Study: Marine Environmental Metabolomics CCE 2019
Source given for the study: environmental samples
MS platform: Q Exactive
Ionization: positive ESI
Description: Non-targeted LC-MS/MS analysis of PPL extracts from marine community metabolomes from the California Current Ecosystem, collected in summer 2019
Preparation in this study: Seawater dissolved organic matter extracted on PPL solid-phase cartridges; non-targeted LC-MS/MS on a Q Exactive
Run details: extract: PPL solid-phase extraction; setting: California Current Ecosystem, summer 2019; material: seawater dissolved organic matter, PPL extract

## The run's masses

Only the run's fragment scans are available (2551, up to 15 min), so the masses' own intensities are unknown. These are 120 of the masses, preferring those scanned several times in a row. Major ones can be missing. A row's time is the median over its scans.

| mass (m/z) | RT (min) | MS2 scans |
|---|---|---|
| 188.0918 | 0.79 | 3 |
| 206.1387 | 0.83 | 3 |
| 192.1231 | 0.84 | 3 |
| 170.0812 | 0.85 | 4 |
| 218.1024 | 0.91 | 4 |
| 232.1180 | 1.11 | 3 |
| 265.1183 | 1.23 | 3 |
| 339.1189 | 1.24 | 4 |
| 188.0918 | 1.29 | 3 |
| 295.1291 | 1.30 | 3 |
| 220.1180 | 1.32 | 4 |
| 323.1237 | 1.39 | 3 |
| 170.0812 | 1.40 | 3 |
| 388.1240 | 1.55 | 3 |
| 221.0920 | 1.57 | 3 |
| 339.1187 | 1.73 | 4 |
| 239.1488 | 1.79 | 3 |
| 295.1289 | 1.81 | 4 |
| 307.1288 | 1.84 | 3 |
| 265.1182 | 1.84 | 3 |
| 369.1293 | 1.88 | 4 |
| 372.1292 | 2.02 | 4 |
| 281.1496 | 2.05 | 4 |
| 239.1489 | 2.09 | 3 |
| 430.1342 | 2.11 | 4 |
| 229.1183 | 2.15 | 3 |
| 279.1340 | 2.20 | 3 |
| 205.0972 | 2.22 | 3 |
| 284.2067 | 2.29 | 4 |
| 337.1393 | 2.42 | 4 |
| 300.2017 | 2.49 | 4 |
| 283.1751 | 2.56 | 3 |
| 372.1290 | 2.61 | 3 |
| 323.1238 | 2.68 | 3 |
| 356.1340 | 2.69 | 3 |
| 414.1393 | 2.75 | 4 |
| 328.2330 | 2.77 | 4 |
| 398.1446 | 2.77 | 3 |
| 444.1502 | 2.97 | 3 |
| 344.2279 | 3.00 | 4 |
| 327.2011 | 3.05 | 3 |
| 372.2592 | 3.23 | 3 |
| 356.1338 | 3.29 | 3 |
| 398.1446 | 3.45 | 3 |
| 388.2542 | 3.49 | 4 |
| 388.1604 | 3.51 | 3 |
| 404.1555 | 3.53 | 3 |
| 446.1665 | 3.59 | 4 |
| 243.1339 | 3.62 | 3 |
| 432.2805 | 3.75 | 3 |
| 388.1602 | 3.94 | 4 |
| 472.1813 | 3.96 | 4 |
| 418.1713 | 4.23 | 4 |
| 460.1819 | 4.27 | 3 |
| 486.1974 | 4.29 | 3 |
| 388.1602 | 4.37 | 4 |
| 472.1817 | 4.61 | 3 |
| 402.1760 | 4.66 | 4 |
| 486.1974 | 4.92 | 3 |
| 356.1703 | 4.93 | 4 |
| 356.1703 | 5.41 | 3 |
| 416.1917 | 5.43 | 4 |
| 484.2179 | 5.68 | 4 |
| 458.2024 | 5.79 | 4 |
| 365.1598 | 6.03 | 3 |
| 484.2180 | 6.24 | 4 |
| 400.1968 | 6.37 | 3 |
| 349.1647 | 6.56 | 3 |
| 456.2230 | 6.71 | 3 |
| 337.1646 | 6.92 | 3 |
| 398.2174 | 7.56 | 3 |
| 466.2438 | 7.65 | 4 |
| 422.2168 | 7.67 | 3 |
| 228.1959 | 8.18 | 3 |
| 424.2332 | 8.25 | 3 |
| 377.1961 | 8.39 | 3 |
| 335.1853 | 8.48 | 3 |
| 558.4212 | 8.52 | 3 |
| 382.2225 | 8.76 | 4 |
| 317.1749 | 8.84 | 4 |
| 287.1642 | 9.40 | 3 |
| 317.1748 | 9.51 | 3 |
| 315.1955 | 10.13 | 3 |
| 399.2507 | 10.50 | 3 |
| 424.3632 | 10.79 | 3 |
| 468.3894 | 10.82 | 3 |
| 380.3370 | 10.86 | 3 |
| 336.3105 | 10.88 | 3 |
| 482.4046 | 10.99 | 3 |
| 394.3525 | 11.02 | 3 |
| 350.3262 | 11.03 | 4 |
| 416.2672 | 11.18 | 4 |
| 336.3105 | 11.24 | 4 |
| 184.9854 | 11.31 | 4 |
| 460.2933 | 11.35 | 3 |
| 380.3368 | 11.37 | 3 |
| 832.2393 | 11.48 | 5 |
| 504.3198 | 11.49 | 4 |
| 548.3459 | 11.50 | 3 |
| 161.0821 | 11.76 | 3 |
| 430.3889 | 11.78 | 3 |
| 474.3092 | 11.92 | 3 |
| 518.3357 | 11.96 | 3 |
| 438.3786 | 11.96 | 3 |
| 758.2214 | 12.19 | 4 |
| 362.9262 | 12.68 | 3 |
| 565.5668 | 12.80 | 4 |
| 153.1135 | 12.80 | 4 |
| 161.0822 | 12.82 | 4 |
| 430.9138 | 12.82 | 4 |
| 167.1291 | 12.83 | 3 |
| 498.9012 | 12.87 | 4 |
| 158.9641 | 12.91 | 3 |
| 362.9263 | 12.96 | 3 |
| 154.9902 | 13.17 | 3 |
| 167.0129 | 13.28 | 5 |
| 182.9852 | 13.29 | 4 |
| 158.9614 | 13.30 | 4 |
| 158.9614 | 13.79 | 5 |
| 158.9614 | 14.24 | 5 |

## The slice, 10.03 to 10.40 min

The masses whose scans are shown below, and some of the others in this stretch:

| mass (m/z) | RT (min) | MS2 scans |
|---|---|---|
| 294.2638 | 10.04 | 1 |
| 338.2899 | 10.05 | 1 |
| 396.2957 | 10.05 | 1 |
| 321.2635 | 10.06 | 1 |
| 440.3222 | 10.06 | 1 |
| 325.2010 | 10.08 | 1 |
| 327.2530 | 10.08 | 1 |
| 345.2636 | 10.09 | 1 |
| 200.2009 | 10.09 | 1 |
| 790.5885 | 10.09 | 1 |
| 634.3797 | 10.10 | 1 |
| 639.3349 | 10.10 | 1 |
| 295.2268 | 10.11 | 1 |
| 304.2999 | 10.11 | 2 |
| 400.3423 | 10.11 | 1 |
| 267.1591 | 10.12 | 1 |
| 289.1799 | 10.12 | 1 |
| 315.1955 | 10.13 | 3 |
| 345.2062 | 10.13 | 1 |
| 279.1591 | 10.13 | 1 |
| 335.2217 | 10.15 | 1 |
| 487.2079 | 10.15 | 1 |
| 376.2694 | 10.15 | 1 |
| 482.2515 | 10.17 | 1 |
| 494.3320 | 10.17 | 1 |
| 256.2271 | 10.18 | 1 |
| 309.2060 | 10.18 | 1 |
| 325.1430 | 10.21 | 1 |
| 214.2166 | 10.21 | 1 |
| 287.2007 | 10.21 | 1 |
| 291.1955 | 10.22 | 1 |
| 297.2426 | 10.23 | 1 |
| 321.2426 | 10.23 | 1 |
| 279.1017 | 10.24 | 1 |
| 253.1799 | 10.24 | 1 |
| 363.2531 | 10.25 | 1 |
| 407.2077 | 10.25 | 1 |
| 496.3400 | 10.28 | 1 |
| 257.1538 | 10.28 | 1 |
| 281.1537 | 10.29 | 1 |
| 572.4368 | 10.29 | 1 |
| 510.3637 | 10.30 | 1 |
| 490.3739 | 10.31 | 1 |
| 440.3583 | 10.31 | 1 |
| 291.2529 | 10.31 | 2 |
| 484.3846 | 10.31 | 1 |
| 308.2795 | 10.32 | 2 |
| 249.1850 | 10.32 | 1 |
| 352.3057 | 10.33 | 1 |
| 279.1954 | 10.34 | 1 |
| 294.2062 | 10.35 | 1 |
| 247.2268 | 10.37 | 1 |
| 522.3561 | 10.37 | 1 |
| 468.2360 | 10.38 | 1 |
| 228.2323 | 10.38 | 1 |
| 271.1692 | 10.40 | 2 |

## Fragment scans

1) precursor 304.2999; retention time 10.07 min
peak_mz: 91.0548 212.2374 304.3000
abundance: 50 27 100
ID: Assigned ions: 212.2374 C14H30N+, 91.0548 C7H7+. Benzododecinium, CCCCCCCCCCCC[N+](C)(C)Cc1ccccc1 or a close isomer (C21H38N, [M]+). Estimated probability 0.97. Class: Benzene and substituted derivatives.

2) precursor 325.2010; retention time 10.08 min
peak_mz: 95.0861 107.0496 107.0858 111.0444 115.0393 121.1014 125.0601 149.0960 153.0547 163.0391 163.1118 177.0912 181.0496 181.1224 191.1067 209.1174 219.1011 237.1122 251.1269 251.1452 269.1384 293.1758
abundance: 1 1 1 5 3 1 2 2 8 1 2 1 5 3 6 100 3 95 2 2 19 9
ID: Assigned product ions: 269.1384 C14H21O5+, 237.1122 C13H17O4+, 209.1174 C12H17O3+. Likely formula C18H28O5 ([M+H]+, ion C18H29O5+). Estimated probability 0.84.

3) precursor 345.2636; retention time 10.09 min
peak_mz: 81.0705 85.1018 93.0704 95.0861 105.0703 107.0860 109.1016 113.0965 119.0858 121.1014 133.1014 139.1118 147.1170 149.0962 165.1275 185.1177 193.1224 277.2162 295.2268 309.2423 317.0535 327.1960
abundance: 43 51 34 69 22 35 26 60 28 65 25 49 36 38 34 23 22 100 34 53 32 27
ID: Peaks explained: 277.2162 C18H29O2+, 95.0861 C7H11+. A weak lead: FA 18:1;O3 methyl ester, C19H36O5, [M+H]+. Estimated probability 0.53.

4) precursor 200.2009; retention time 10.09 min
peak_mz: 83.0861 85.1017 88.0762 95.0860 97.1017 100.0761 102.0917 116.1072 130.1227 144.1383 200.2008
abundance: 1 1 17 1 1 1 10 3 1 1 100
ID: Likely Dodecanamide, CCCCCCCCCCCC(N)=O or a close isomer (C12H25NO, [M+H]+). Estimated probability 0.82. Class: Fatty Acyls.

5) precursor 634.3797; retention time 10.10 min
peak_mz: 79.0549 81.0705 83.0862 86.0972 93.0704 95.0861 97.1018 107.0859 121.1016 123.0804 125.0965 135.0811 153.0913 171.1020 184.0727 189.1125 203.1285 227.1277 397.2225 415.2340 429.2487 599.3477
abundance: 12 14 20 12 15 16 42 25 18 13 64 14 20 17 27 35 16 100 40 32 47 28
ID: Assigned ions: 429.2487 C22H37O8+, 227.1277 C12H19O4+, 125.0965 C8H13O+. Likely formula C31H52O12 ([M+NH4]+, ion C31H56NO12+). Estimated probability 0.80.

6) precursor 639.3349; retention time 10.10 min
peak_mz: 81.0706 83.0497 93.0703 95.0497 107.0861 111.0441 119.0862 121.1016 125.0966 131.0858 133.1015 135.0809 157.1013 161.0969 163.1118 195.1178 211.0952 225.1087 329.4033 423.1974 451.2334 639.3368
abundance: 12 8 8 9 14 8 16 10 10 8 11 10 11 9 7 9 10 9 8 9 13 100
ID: Comes out with scan 5, and together they fit one molecule, C31H52O12, as [M+NH4]+ there and [M+Na]+ here. So this ion is probably C31H52NaO12+.

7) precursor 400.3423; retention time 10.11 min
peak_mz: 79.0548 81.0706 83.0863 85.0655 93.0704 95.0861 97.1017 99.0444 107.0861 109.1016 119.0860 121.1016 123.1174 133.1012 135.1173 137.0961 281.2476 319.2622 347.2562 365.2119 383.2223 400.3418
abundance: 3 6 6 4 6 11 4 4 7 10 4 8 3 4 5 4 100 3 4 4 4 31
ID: Peaks explained: 281.2476 C18H33O2+, 121.1016 C9H13+, 109.1016 C8H13+, 95.0861 C7H11+. The ion is C23H46NO4+. Estimated probability 0.91.

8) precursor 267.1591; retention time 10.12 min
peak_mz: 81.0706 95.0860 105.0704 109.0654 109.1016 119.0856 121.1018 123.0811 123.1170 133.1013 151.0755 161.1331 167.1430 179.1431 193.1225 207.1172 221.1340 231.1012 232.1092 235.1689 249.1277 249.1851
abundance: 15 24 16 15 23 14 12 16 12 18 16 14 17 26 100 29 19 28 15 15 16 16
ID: Assigned ions: 193.1225 C12H17O2+, 179.1431 C12H19O+, 109.1016 C8H13+, 95.0860 C7H11+. Likely formula C15H22O4 ([M+H]+, ion C15H23O4+). Estimated probability 0.82.

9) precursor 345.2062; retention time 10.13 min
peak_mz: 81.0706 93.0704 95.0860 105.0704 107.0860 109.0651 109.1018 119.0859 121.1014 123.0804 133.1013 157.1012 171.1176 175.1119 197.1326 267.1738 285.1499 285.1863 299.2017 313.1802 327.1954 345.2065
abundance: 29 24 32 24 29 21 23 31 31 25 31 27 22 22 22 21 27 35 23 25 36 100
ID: Assigned product ions: 285.1863 C19H25O2+, 121.1014 C9H13+, 119.0859 C9H11+, 95.0860 C7H11+. The ion is C21H29O4+. Estimated probability 1.00.

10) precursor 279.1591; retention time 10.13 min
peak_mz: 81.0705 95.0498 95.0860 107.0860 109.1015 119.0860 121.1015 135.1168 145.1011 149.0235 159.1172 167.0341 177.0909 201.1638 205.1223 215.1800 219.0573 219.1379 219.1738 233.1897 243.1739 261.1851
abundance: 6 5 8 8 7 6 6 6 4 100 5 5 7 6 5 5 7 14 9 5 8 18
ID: Peaks explained: 219.1379 C14H19O2+, 149.0235 C8H5O3+. Likely formula C16H22O4 ([M+H]+, ion C16H23O4+). Estimated probability 1.00. Class: Benzene and substituted derivatives.
Structure candidates for C16H22O4 [M+H]+, most likely first: Dibutyl phthalate, CCCCOC(=O)c1ccccc1C(=O)OCCCC: 0.27 | Diisobutyl phthalate, CC(C)COC(=O)c1ccccc1C(=O)OCC(C)C: 0.07 | Di-tert-butyl phthalate, CC(C)(C)OC(=O)c1ccccc1C(=O)OC(C)(C)C: 0.06 | di-sec-butyl phthalate, CCC(C)OC(=O)c1ccccc1C(=O)OC(C)CC: 0.03 | MEHP, CCCCC(CC)COC(=O)c1ccccc1C(=O)O: 0.03 | something else: 0.54

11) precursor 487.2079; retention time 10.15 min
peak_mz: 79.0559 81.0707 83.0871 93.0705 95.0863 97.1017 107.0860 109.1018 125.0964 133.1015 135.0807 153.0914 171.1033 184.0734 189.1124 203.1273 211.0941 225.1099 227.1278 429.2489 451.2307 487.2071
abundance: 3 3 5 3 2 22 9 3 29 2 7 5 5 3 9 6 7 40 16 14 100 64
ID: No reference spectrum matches. No confident formula. Fragments with one fitting formula: 135.0807 C9H11O+, 125.0964 C8H13O+, 107.0860 C8H11+, 97.1017 C7H13+.

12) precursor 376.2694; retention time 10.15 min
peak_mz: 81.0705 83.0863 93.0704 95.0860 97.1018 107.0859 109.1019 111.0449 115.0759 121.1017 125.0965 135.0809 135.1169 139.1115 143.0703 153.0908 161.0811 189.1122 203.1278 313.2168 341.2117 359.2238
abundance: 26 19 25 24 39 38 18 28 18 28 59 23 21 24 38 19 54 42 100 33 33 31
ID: Fragments: 203.1278 C10H19O4+, 189.1122 C9H17O4+, 161.0811 C7H13O4+, 125.0965 C8H13O+, 107.0859 C8H11+, 97.1018 C7H13+. Likely formula C19H34O6 ([M+NH4]+, ion C19H38NO6+). Estimated probability 0.84.

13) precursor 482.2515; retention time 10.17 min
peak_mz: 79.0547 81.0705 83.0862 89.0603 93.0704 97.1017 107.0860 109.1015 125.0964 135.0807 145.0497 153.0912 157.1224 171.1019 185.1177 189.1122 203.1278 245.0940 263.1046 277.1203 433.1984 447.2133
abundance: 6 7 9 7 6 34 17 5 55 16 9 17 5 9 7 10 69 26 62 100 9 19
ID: Assigned product ions: 277.1203 C13H22ClO4+, 263.1046 C12H20ClO4+, 203.1278 C10H19O4+. Best ion formula, uncertain: C22H41ClNO8+. Estimated probability 0.53.

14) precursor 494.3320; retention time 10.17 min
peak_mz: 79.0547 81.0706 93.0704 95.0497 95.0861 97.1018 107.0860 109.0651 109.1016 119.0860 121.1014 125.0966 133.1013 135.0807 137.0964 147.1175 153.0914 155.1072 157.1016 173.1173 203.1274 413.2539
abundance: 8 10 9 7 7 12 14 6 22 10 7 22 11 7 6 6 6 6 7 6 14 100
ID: Fragment formulas: 413.2539 C22H37O7+, 125.0966 C8H13O+, 109.1016 C8H13+. Likely formula C24H44O9 ([M+NH4]+, ion C24H48NO9+). Estimated probability 0.83.

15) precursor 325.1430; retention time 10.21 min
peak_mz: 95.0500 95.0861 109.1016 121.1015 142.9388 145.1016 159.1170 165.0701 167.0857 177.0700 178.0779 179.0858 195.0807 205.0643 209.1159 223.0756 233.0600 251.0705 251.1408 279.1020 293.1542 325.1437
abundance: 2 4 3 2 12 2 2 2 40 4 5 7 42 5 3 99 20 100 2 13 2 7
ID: Fragments: 251.0705 C16H11O3+, 223.0756 C15H11O2+, 195.0807 C14H11O+, 167.0857 C13H11+. Likely formula C20H20O4 ([M+H]+, ion C20H21O4+). Estimated probability 0.92.

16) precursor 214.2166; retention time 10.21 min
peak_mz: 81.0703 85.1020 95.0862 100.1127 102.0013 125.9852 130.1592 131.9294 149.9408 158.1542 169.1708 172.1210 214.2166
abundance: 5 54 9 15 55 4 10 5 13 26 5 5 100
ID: Assigned ions: 158.1542 C9H20NO+, 130.1592 C8H20N+, 100.1127 C6H14N+, 85.1020 C6H13+. Best ion formula, uncertain: C13H28NO+. Estimated probability 0.54.

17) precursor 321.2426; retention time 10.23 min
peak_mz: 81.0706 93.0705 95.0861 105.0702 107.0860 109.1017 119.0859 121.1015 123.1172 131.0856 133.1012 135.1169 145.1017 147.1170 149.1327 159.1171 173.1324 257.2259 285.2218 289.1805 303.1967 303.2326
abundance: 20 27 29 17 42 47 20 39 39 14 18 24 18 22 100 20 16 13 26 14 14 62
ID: Likely formula C20H32O3 ([M+H]+, ion C20H33O3+). Estimated probability 0.83. Class: Prenol lipids.

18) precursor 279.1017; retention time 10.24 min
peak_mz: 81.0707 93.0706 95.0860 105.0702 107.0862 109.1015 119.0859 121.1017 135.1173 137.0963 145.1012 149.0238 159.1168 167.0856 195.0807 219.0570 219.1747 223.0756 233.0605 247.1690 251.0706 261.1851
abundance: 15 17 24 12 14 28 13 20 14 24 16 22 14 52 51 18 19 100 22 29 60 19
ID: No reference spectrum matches. Formula candidates: C18H15O3+, score 0.78. If C18H15O3+: assigned ions: 251.0706 C16H11O3+, 233.0605 C16H9O2+, 223.0756 C15H11O2+, 195.0807 C14H11O+, 167.0856 C13H11+, 149.0238 C8H5O3+. Precursor loses C2H4 to 251.0706, C2H6O to 233.0605.

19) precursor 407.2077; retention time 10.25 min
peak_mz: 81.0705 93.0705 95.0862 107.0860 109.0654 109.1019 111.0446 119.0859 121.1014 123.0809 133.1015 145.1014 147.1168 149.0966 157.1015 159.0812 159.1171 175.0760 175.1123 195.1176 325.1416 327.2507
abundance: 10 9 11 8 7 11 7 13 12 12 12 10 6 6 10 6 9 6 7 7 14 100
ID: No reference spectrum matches. No confident formula. Fragments with one fitting formula: 133.1015 C10H13+, 123.0809 C8H11O+, 121.1014 C9H13+, 119.0859 C9H11+, 109.1019 C8H13+.

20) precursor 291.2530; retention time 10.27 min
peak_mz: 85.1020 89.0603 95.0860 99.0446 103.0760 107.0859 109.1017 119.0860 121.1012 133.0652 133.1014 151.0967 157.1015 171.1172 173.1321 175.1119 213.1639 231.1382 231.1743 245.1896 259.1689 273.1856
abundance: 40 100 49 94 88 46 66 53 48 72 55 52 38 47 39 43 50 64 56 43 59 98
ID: Assigned product ions: 133.1014 C10H13+, 109.1017 C8H13+, 103.0760 C5H11O2+, 99.0446 C5H7O2+. Likely formula C16H34O4 ([M+H]+, ion C16H35O4+).

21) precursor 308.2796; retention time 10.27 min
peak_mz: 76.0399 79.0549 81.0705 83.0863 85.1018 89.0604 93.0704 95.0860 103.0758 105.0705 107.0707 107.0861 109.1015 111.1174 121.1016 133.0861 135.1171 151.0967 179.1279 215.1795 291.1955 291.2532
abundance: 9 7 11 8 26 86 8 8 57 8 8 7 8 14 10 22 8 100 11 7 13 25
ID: Appears at about the same time as scan 20, and the two masses fit one molecule, C16H34O4, as [M+H]+ there and [M+NH4]+ here. The ion is then C16H38NO4+.

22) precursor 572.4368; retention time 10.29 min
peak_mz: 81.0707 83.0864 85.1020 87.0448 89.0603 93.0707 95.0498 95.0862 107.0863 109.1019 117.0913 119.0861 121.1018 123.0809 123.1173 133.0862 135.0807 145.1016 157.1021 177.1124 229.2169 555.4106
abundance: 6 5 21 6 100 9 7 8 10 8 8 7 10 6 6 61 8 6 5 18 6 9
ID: Assigned product ions: 177.1124 C8H17O4+, 133.0862 C6H13O3+, 89.0603 C4H9O2+, 85.1020 C6H13+. Likely formula C28H58O10 ([M+NH4]+, ion C28H62NO10+). Estimated probability 0.91. Class: Organooxygen compounds.
Structure candidates for C28H58O10 [M+NH4]+, most likely first: CCCCCCCCCCOCCOCCOCCOCCOCCOCCOCCOCCOCCO: 0.46 | CC(C)CCCCCCCOCCOCCOCCOCCOCCOCCOCCOCCOCCO: 0.05 | something else: 0.49

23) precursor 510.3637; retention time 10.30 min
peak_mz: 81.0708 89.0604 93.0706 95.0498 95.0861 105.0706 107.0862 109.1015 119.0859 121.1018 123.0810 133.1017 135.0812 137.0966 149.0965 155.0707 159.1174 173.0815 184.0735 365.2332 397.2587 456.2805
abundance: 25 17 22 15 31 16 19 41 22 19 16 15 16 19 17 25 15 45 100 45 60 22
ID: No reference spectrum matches. No confident formula. Fragments with one fitting formula: 173.0815 C8H13O4+, 155.0707 C8H11O3+, 119.0859 C9H11+, 109.1015 C8H13+, 95.0861 C7H11+.

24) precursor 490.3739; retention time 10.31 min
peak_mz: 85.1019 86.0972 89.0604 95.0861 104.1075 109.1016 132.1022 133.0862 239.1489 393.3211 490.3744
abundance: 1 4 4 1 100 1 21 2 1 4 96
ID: Peaks explained: 132.1022 C6H14NO2+, 104.1075 C5H14NO+. Likely LDGCC 16:0, CCCCCCCCCCCCCCCC(=O)OCC(O)COC(OCC[N+](C)(C)C)C(=O)[O-] or a close isomer (C26H51NO7, [M+H]+). Estimated probability 0.83.

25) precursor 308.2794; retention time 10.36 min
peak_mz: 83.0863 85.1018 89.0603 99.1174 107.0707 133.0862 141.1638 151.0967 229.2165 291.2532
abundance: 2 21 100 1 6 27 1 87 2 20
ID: Comes out with scan 20, and together they fit one molecule, C16H34O4, as [M+H]+ there and [M+NH4]+ here. Fragment formulas: 291.2532 C16H35O4+, 151.0967 C6H15O4+, 107.0707 C4H11O3+, 85.1018 C6H13+. Tentatively 2-[2-(2-decoxyethoxy)ethoxy]ethanol, CCCCCCCCCCOCCOCCOCCO or a related isomer (C16H34O4, [M+NH4]+). Estimated probability 0.56. Class: Organooxygen compounds.

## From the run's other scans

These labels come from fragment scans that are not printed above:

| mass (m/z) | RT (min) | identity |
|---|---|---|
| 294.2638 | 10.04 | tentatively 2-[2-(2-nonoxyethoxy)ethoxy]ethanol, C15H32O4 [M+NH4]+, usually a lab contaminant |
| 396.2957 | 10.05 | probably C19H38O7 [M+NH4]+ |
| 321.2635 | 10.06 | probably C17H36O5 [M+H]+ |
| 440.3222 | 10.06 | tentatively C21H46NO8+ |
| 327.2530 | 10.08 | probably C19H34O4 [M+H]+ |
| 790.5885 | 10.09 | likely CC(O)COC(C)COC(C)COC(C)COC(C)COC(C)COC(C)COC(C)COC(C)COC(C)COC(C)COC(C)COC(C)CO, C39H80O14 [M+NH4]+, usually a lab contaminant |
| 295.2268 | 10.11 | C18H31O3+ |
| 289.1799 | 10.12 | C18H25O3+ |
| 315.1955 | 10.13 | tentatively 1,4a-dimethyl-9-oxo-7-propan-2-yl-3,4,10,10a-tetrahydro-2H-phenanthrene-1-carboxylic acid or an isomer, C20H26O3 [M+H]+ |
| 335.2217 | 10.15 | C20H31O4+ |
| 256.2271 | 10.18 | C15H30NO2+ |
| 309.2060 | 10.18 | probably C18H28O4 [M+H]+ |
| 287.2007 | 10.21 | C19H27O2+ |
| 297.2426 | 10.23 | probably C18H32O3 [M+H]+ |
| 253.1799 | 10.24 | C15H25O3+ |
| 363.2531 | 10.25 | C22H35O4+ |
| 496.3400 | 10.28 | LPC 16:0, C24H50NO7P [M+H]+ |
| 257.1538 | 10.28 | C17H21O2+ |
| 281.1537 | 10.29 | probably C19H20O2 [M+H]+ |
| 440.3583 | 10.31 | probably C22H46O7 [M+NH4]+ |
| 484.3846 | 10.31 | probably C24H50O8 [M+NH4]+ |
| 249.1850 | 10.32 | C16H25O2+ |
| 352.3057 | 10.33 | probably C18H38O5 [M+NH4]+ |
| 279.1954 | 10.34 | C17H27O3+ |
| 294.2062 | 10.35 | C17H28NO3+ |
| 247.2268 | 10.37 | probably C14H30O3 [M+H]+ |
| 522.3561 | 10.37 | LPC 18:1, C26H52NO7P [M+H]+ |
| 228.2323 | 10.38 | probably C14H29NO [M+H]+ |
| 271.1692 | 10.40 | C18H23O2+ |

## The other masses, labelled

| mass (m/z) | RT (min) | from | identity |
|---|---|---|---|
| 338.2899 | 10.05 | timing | probably [M+NH4]+ of the molecule that gives 321.2635 (C17H36O5) |
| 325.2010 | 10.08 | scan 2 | probably C18H28O5 [M+H]+ |
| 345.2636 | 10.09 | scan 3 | tentatively FA 18:1;O3 methyl ester, C19H36O5 [M+H]+ |
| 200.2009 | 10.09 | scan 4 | likely Dodecanamide or an isomer, C12H25NO [M+H]+, usually a lab contaminant |
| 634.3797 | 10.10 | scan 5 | probably C31H52O12 [M+NH4]+ |
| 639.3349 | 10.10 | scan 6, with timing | probably [M+Na]+ of the molecule that gives 634.3797 (C31H52O12) |
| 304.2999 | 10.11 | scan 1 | Benzododecinium or an isomer, C21H38N [M]+, usually a lab contaminant |
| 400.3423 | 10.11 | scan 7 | C23H46NO4+ |
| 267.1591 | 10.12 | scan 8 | probably C15H22O4 [M+H]+ |
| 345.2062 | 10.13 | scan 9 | C21H29O4+ |
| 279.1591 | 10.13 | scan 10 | probably C16H22O4 [M+H]+ |
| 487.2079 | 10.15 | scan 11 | unassigned |
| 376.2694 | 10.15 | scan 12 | probably C19H34O6 [M+NH4]+ |
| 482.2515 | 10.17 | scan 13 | tentatively C22H41ClNO8+ |
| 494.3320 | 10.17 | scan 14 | probably C24H44O9 [M+NH4]+ |
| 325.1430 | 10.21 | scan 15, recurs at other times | probably C20H20O4 [M+H]+ (perhaps background, or a peak's tail) |
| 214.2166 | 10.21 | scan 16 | tentatively C13H28NO+ |
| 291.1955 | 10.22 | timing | probably [M+H-H2O]+ of the molecule that gives 309.2060 (C18H28O4) |
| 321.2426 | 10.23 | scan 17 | probably C20H32O3 [M+H]+ |
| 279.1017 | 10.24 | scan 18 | unassigned |
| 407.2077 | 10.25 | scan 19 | unassigned |
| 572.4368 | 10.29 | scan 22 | probably C28H58O10 [M+NH4]+ |
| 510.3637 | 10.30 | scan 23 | unassigned |
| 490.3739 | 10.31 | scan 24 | likely LDGCC 16:0 or an isomer, C26H51NO7 [M+H]+ |
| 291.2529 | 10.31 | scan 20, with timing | probably [M+H]+ of the molecule that gives 308.2795 (tentatively 2-[2-(2-decoxyethoxy)ethoxy]ethanol or an isomer), usually a lab contaminant |
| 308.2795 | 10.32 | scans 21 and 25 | tentatively 2-[2-(2-decoxyethoxy)ethoxy]ethanol or an isomer, C16H34O4 [M+NH4]+, usually a lab contaminant |
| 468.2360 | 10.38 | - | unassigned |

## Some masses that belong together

- At 10.06 min, 2 masses probably come from one molecule, C17H36O5: 321.2635 [M+H]+ and 338.2899 [M+NH4]+.
- At 10.10 min, 2 masses probably come from one molecule, C31H52O12: 634.3797 [M+NH4]+ and 639.3349 [M+Na]+.
- At 10.18 min, 2 masses probably come from one molecule, C18H28O4: 309.2060 [M+H]+ and 291.1955 [M+H-H2O]+.
- At 10.32 min, 2 masses probably come from one molecule, tentatively 2-[2-(2-decoxyethoxy)ethoxy]ethanol or an isomer (C16H34O4), usually a lab contaminant: 308.2795 [M+NH4]+ and 291.2529 [M+H]+.